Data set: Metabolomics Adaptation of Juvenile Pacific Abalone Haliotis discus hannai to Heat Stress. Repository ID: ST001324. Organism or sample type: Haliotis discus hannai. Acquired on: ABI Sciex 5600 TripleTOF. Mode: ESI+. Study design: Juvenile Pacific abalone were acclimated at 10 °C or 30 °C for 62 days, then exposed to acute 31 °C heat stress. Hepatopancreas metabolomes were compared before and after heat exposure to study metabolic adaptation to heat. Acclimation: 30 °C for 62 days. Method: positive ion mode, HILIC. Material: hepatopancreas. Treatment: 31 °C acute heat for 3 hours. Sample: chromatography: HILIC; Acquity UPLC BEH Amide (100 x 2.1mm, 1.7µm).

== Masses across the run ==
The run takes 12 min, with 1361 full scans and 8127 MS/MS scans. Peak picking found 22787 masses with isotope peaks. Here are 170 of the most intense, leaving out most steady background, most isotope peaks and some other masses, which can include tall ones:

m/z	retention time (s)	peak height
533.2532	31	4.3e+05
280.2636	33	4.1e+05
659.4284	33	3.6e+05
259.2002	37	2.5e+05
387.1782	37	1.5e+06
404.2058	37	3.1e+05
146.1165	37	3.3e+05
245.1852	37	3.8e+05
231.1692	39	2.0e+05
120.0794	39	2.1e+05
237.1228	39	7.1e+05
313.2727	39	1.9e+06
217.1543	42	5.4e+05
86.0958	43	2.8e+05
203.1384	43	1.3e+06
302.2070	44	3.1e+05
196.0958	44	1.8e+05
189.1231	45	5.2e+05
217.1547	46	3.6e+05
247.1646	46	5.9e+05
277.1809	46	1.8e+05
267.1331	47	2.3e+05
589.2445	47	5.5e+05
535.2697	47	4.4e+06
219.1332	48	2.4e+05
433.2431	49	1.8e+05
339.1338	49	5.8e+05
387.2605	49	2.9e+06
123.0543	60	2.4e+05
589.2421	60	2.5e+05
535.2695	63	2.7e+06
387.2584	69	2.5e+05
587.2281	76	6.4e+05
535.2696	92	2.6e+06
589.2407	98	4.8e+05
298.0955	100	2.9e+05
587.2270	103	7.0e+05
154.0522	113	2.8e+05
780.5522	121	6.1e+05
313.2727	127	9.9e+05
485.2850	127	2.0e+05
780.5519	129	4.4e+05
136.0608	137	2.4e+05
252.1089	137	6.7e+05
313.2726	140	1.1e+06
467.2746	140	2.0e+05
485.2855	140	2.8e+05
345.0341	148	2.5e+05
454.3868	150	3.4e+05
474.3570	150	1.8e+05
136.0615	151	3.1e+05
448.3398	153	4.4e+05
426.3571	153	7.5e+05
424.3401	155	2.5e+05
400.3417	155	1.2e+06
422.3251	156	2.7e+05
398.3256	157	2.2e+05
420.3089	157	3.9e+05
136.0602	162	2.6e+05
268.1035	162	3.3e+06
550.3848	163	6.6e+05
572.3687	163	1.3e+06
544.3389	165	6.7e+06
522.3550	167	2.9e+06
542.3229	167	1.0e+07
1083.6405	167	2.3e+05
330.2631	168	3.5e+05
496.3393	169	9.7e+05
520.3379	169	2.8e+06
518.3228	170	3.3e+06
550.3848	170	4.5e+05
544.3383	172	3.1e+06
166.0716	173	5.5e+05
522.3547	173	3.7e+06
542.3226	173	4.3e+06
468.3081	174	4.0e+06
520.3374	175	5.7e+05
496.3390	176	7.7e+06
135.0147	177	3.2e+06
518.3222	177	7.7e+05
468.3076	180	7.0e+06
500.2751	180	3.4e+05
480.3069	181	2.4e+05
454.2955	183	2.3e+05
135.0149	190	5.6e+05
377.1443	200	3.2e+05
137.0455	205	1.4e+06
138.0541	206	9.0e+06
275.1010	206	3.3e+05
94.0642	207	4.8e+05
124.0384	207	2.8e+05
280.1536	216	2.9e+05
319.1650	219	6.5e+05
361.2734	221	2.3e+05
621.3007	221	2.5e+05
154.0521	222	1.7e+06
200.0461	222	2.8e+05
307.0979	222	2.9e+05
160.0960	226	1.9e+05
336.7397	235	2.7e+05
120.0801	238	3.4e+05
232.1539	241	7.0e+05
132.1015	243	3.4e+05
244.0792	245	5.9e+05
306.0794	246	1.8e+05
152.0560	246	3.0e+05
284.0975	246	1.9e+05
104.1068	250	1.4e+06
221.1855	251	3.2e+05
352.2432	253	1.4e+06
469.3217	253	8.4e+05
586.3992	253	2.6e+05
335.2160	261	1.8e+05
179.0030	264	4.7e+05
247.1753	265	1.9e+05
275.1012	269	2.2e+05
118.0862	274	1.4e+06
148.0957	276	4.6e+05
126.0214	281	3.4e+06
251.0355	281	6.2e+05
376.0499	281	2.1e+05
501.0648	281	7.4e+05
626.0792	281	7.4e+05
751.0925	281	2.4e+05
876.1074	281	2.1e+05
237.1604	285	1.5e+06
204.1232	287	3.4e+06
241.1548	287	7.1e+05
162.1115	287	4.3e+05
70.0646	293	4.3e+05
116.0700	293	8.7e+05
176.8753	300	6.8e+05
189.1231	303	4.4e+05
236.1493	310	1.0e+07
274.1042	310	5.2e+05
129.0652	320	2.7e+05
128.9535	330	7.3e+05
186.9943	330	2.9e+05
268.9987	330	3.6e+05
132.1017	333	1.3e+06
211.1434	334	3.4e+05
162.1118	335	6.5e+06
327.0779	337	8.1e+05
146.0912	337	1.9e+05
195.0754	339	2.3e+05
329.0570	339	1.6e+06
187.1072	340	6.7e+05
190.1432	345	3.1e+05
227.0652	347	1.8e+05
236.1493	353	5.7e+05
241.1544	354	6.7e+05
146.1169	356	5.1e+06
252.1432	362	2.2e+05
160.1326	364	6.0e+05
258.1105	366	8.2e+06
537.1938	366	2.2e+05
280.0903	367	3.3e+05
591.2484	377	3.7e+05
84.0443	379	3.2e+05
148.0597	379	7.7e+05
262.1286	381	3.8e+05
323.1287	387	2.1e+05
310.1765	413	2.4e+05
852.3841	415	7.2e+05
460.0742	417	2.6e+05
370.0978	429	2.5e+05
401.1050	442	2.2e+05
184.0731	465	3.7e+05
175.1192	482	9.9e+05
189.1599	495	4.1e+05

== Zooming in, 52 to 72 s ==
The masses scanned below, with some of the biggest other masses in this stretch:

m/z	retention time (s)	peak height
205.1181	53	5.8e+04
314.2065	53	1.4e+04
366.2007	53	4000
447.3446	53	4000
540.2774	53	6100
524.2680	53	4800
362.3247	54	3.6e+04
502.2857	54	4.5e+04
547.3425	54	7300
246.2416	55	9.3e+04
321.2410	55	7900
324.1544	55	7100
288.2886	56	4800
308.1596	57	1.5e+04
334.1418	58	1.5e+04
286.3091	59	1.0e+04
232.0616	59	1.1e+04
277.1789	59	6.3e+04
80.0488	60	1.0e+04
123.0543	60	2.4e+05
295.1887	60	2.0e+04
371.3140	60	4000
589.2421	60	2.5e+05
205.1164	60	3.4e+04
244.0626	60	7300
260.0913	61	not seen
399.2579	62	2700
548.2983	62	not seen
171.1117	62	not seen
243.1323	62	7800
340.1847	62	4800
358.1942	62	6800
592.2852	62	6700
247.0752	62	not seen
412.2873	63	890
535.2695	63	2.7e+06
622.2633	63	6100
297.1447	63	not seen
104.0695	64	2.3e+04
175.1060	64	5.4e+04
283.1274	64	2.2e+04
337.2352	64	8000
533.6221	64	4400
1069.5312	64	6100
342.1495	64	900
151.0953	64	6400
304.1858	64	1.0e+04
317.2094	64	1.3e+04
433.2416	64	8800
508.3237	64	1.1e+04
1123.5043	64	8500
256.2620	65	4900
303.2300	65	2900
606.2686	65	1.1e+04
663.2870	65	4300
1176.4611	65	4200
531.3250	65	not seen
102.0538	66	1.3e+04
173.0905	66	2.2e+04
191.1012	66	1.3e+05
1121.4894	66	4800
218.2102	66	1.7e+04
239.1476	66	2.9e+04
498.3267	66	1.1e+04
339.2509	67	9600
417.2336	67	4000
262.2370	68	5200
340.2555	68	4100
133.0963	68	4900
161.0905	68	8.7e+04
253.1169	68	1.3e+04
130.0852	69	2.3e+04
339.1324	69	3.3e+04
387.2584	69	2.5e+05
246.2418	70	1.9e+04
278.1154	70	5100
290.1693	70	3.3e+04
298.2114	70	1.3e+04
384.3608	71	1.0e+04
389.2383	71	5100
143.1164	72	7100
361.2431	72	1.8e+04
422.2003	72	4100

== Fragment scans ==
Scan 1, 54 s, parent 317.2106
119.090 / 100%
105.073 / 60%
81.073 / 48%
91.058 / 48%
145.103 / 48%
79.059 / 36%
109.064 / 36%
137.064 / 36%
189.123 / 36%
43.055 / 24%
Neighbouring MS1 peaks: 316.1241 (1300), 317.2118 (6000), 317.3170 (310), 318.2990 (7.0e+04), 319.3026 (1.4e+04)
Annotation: Composition C20H29O3+; not identified further. Much of the strong signal is not assigned to this ion.

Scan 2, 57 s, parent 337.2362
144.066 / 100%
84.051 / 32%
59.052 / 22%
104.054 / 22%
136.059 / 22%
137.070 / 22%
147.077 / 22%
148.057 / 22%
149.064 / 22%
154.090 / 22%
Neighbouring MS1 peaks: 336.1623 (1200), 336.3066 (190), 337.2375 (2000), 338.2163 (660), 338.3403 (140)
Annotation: Composition C20H33O4+; not identified further. A better scan would help confirm this. Much of the strong signal is not assigned to this ion.

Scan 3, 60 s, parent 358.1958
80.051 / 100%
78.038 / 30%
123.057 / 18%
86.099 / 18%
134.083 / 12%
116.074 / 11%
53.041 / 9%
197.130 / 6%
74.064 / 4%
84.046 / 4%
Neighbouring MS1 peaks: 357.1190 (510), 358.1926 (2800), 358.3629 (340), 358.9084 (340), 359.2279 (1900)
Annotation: Best ion formula, uncertain: C16H28N3O6+. The call may need more than this one scan. Estimated probability 0.75.
Peak formulas, by exact mass: 197.130 = C10H17N2O2+ | 134.083 = C5H12NO3+ | 123.057 = C6H7N2O+ | 86.099 = C5H12N+ | 84.046 = C4H6NO+ | 80.051 = C5H6N+

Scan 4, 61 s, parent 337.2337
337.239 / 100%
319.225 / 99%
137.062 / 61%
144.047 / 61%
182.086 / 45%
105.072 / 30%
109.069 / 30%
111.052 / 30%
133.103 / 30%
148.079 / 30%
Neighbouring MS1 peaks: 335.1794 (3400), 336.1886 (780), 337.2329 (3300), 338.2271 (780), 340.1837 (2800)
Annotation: Composition C20H33O4+; not identified further. A better scan would help confirm this. Much of the strong signal is not assigned to this ion.

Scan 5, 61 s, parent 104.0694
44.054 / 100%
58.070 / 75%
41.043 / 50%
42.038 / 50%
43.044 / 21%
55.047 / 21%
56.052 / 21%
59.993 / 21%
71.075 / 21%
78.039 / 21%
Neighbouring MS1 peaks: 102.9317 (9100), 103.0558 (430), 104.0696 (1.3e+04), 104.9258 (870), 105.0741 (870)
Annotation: Best ion formula, uncertain: C4H10NO2+. Much of the strong signal is not assigned to this ion.

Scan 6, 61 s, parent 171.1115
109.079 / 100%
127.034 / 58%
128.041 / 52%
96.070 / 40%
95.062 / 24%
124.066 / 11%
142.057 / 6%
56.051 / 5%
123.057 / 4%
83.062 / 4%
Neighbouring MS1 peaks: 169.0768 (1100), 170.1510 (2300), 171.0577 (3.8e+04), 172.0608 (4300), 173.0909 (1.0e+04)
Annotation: Likely formula C8H14N2O2 ([M+H]+, ion C8H15N2O2+). Much of the strong signal is not assigned to this ion.

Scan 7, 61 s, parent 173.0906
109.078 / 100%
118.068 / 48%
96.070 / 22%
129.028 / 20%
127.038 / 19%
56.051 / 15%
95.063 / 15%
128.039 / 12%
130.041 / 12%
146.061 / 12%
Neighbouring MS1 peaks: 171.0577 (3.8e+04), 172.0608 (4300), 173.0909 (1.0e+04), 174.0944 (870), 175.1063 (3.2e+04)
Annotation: No formula scored well. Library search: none.

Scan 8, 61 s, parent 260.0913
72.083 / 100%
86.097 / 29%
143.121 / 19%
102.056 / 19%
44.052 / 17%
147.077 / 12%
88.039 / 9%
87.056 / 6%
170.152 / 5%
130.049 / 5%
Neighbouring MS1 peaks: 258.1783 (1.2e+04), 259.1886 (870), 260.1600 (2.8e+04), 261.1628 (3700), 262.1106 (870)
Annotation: By mass alone: 102.056 C4H8NO2+, 88.039 C3H6NO2+, 87.056 C3H7N2O+, 86.097 C5H12N+, 72.083 C4H10N+. Often a marker: 86.097 (leucine or isoleucine immonium); isomers are possible. No formula scored well. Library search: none.

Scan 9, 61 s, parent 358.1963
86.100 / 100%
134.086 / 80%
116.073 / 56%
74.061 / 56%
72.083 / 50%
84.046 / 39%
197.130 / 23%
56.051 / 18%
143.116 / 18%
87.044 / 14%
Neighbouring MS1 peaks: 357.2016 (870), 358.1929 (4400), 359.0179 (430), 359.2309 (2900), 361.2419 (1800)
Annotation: By mass alone: 116.073 C5H10NO2+, 87.044 C4H7O2+, 84.046 C4H6NO+, 74.061 C3H8NO+, 72.083 C4H10N+, 56.051 C3H6N+. Often a marker: 84.046 (glutamate or glutamine fragment); isomers are possible. No formula scored well. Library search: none.

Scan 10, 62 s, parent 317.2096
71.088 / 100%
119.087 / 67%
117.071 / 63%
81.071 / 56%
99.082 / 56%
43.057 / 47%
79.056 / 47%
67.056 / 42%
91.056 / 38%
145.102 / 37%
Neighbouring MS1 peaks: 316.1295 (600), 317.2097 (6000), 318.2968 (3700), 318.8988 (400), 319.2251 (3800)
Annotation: Best ion formula, uncertain: C20H29O3+. Estimated probability 0.87.
Peak formulas, by exact mass: 145.102 = C11H13+ | 119.087 = C9H11+ | 117.071 = C9H9+ | 99.082 = C6H11O+ | 91.056 = C7H7+ | 81.071 = C6H9+ | 79.056 = C6H7+ | 71.088 = C5H11+

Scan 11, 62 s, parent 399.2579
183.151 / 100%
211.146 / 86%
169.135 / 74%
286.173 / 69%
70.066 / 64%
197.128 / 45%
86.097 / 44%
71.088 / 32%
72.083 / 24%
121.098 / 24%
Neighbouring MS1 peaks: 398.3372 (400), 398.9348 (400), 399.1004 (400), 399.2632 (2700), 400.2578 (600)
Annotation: Likely formula C19H34N4O5 ([M+H]+, ion C19H35N4O5+). Estimated probability 0.89.
Possible structures for C19H34N4O5 [M+H]+ (probability): CCC(C)C(N)C(=O)N1CCCC1C(=O)NC(C(=O)NC(C)C(=O)O)C(C)C (in silico): 5% | CC(C)CC(N)C(=O)N1CCCC1C(=O)NC(C(=O)NC(C)C(=O)O)C(C)C (in silico): 5% | other: 90%
Peak formulas, by exact mass: 211.146 = C11H19N2O2+ | 197.128 = C5H17N4O4+ | 183.151 = C10H19N2O+ | 169.135 = C9H17N2O+ | 121.098 = C4H13N2O2+ | 86.097 = C5H12N+ | 72.083 = C4H10N+ | 71.088 = C5H11+ | 70.066 = C4H8N+

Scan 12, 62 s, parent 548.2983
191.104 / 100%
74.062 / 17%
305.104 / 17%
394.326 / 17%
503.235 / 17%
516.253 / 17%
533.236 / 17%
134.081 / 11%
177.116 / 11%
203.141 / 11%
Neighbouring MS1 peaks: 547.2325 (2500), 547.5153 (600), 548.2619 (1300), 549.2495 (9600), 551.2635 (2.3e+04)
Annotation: By mass alone: 134.081 C5H12NO3+. No formula scored well. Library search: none.

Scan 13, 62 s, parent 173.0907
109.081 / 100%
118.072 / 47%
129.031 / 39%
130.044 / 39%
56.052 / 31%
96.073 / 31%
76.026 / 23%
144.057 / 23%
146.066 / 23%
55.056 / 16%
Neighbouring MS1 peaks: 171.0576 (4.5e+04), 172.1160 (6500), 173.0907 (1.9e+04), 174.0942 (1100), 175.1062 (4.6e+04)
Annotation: No formula scored well. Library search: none.

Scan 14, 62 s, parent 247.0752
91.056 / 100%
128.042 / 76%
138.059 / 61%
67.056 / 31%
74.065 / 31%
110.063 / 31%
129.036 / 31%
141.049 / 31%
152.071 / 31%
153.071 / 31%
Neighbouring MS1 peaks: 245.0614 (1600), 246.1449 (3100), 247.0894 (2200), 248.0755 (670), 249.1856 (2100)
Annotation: No formula scored well. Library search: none.

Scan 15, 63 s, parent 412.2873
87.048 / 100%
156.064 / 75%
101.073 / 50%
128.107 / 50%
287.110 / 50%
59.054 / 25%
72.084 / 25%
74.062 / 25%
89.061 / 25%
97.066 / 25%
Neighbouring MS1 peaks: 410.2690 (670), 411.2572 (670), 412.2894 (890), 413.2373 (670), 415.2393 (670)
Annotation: By mass alone: 101.073 C4H9N2O+, 89.061 C4H9O2+. Often a marker: 89.061 (polyethylene glycol unit); isomers are possible. No formula scored well. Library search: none.

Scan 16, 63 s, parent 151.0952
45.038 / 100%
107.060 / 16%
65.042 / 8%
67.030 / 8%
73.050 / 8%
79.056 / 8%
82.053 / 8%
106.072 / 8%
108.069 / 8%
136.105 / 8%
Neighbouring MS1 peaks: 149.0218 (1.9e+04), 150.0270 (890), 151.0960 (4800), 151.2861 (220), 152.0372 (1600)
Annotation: Best ion formula, uncertain: C6H15O4+. The call may need more than this one scan. Much of the strong signal is not assigned to this ion.

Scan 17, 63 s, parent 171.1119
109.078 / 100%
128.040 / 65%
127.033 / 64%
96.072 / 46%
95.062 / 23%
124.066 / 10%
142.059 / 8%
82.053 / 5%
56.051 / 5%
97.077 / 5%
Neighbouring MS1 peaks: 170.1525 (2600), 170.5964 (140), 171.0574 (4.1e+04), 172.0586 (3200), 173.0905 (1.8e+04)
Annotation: Likely formula C8H14N2O2 ([M+H]+, ion C8H15N2O2+). Much of the strong signal is not assigned to this ion.

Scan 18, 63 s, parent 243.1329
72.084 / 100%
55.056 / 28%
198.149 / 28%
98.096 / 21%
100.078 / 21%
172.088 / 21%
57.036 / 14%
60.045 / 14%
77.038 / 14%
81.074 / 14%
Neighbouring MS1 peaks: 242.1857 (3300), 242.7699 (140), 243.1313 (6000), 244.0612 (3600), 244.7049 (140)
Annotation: Best ion formula, uncertain: C11H19N2O4+. The call may need more than this one scan. Much of the strong signal is not assigned to this ion.

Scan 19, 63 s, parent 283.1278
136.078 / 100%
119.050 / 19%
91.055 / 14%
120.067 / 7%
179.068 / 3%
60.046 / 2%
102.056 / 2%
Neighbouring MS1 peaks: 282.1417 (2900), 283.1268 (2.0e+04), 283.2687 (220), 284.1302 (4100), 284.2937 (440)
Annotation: Likely formula C13H18N2O5 ([M+H]+, ion C13H19N2O5+). Estimated probability 0.99. Likely class: Carboxylic acids and derivatives.
Possible structures for C13H18N2O5 [M+H]+ (probability): tyrosylthreonine, CC(O)C(NC(=O)C(N)Cc1ccc(O)cc1)C(=O)O: 48% | other: 52%
Peak formulas, by exact mass: 136.078 = C8H10NO+ | 120.067 = C4H10NO3+ | 119.050 = C8H7O+ | 91.055 = C7H7+

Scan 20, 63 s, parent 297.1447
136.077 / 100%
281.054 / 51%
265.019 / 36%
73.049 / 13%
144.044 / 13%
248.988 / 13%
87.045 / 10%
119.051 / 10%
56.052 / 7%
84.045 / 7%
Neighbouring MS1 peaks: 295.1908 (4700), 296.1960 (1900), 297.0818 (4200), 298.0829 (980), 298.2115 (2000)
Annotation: By mass alone: 87.045 C4H7O2+, 84.045 C4H6NO+. No formula scored well. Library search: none.

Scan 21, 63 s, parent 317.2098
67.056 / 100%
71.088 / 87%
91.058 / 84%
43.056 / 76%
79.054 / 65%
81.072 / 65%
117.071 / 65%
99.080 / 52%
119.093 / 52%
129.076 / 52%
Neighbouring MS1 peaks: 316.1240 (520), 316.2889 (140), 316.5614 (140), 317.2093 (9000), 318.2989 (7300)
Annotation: Composition C20H29O3+; not identified further. Much of the strong signal is not assigned to this ion.

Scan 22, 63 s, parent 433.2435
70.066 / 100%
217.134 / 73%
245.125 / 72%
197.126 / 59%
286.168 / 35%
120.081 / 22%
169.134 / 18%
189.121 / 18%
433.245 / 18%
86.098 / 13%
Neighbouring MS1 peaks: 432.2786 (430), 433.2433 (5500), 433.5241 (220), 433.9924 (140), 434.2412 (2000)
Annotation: Likely formula C22H32N4O5 ([M+H]+, ion C22H33N4O5+). A better scan would help confirm this. Estimated probability 0.92.
Possible structures for C22H32N4O5 [M+H]+ (probability): CC(NC(=O)C(NC(=O)C1CCCN1C(=O)C(N)Cc1ccccc1)C(C)C)C(=O)O (in silico): 20% | other: 80%
Peak formulas, by exact mass: 433.245 = precursor | 286.168 = C14H24NO5+ | 245.125 = C9H17N4O4+ | 217.134 = C13H17N2O+ | 197.126 = C5H17N4O4+ | 169.134 = C9H17N2O+ | 120.081 = C8H10N+ | 86.098 = C5H12N+ | 70.066 = C4H8N+

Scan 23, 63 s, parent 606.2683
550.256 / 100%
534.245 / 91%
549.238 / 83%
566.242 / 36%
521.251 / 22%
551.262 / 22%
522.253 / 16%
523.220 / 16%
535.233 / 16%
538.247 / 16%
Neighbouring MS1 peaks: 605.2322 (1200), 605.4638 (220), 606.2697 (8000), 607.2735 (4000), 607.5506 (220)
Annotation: Tentative formulas, best first: C22H44N3O16+ 0.28. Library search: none.

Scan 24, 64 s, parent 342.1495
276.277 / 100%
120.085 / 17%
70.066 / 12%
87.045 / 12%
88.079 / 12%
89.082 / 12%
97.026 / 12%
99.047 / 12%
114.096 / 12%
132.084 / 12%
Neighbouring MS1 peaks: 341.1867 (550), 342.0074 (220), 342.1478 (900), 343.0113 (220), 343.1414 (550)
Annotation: By mass alone: 87.045 C4H7O2+, 70.066 C4H8N+. No formula scored well. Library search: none.

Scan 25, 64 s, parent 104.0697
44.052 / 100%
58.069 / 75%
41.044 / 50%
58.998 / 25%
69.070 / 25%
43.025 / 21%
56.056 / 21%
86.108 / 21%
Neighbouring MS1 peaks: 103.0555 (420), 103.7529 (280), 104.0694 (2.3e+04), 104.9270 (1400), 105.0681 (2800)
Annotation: Best ion formula, uncertain: C4H10NO2+. Much of the strong signal is not assigned to this ion.

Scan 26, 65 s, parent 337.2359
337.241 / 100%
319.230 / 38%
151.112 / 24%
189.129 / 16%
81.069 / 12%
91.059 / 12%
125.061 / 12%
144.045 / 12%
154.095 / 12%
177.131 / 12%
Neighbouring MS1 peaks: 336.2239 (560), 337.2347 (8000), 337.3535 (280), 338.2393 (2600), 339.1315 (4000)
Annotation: Composition C20H33O4+; not identified further.

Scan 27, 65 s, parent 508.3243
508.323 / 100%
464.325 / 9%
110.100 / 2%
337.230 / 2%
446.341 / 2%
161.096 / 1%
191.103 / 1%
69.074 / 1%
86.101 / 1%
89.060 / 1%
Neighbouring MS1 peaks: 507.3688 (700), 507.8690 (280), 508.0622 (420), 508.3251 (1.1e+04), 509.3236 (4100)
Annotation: By mass alone: 89.060 C4H9O2+. No formula scored well. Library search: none.

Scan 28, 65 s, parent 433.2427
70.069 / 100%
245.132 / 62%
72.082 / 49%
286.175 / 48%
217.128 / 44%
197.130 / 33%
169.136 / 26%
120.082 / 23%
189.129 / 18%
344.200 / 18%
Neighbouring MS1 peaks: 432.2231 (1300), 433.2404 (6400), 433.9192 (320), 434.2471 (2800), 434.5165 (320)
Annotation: Likely formula C22H32N4O5 ([M+H]+, ion C22H33N4O5+). Estimated probability 0.93.
Possible structures for C22H32N4O5 [M+H]+ (probability): CC(NC(=O)C(NC(=O)C1CCCN1C(=O)C(N)Cc1ccccc1)C(C)C)C(=O)O (in silico): 22% | other: 78%
Peak formulas, by exact mass: 344.200 = C19H26N3O3+ | 245.132 = C14H17N2O2+ | 197.130 = C10H17N2O2+ | 189.129 = C13H17O+ | 169.136 = C9H17N2O+ | 120.082 = C8H10N+ | 72.082 = C4H10N+

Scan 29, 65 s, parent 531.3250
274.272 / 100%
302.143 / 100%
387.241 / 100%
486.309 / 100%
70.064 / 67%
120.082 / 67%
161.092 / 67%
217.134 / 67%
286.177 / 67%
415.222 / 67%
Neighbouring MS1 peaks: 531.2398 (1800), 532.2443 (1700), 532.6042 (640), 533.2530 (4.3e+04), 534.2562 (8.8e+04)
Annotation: Precursor ion composition C22H43N8O7+; no structure assigned.
Peak formulas, by exact mass: 486.309 = C21H40N7O6+ | 274.272 = C12H32N7+ | 161.092 = C6H13N2O3+ | 120.082 = C8H10N+

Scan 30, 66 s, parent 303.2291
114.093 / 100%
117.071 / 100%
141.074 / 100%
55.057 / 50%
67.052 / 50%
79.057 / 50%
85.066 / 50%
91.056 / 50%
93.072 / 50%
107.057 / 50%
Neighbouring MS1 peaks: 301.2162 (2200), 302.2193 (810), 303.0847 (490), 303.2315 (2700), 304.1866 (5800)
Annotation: Best ion formula, uncertain: C20H31O2+. This ion alone may not settle the call. Much of the strong signal is not assigned to this ion.

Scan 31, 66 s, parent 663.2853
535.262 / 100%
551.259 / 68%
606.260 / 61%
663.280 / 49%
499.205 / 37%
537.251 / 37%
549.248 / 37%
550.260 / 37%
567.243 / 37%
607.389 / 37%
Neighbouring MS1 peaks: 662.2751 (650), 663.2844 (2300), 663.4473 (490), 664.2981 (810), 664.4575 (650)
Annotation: Tentative formulas, best first: C25H47N2O18+ 0.08. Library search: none.

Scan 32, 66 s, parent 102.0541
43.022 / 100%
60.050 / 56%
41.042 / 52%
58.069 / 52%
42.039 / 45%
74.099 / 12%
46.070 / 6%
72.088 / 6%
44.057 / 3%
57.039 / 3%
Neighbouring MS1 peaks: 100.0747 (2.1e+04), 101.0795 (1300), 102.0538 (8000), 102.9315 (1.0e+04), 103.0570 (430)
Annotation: Best ion formula, uncertain: C4H8NO2+. The call may need more than this one scan. Much of the strong signal is not assigned to this ion.

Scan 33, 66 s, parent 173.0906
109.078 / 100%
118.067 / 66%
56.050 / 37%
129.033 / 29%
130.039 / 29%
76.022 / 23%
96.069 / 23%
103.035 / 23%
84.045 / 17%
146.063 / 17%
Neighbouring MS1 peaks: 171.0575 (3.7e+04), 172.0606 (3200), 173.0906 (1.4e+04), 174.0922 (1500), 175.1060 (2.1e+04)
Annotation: No formula scored well. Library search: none.

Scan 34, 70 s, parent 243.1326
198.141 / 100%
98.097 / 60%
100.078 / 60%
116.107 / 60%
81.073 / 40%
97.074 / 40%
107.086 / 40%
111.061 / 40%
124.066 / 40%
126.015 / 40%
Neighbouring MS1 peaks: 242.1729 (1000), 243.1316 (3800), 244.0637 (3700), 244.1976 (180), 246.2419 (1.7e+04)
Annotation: Best ion formula, uncertain: C11H19N2O4+. The call may need more than this one scan. Much of the strong signal is not assigned to this ion.

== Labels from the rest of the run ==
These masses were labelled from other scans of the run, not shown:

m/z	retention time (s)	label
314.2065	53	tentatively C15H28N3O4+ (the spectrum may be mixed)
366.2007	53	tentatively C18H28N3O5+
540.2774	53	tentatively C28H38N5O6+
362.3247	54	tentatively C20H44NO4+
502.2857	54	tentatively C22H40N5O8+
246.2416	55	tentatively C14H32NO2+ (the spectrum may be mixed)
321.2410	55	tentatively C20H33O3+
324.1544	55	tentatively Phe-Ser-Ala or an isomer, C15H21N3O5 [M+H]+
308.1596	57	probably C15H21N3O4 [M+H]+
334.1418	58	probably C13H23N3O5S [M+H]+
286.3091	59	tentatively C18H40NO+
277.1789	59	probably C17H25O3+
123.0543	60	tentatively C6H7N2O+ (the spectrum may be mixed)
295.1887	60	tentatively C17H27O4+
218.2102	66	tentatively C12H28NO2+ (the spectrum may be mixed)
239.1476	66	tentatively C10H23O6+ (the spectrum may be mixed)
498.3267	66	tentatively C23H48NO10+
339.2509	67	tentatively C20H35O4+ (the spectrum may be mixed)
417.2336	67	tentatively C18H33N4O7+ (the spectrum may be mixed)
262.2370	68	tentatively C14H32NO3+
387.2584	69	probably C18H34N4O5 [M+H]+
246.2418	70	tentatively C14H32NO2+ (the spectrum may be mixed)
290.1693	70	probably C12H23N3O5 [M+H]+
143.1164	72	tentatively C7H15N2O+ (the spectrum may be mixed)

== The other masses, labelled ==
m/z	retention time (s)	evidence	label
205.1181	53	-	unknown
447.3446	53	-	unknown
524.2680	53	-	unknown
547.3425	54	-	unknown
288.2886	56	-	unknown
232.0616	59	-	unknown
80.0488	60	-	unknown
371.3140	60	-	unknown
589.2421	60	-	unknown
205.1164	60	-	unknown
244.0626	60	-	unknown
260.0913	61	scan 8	unknown
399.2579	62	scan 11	probably C19H34N4O5 [M+H]+
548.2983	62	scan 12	unknown
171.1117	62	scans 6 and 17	probably C8H14N2O2 [M+H]+ (the spectrum may be mixed) (not in the survey scan, so doubtful)
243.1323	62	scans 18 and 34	tentatively C11H19N2O4+ (the spectrum may be mixed)
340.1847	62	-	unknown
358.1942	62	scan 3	tentatively C16H28N3O6+
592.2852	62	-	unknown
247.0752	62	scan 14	unknown
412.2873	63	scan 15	unknown
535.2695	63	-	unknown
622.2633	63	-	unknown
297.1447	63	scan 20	unknown
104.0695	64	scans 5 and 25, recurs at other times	tentatively C4H10NO2+ (the spectrum may be mixed) (perhaps background, or a peak's tail)
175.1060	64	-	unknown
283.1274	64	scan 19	probably C13H18N2O5 [M+H]+
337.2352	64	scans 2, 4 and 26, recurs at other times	probably C20H33O4+ (the spectrum may be mixed) (perhaps background, or a peak's tail)
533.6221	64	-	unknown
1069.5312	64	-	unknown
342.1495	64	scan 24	unknown
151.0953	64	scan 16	tentatively C6H15O4+ (the spectrum may be mixed)
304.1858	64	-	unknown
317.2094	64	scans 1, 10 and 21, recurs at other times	probably C20H29O3+ (the spectrum may be mixed) (perhaps background, or a peak's tail)
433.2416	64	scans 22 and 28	probably C22H32N4O5 [M+H]+
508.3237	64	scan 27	unknown
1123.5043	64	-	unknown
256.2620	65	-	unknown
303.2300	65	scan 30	tentatively C20H31O2+ (the spectrum may be mixed)
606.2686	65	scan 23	unknown
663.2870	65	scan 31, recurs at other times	unknown (perhaps background, or a peak's tail)
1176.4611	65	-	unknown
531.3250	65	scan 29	C22H43N8O7+ (not in the survey scan, so doubtful)
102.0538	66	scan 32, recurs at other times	tentatively C4H8NO2+ (the spectrum may be mixed) (perhaps background, or a peak's tail)
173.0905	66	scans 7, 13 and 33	unknown
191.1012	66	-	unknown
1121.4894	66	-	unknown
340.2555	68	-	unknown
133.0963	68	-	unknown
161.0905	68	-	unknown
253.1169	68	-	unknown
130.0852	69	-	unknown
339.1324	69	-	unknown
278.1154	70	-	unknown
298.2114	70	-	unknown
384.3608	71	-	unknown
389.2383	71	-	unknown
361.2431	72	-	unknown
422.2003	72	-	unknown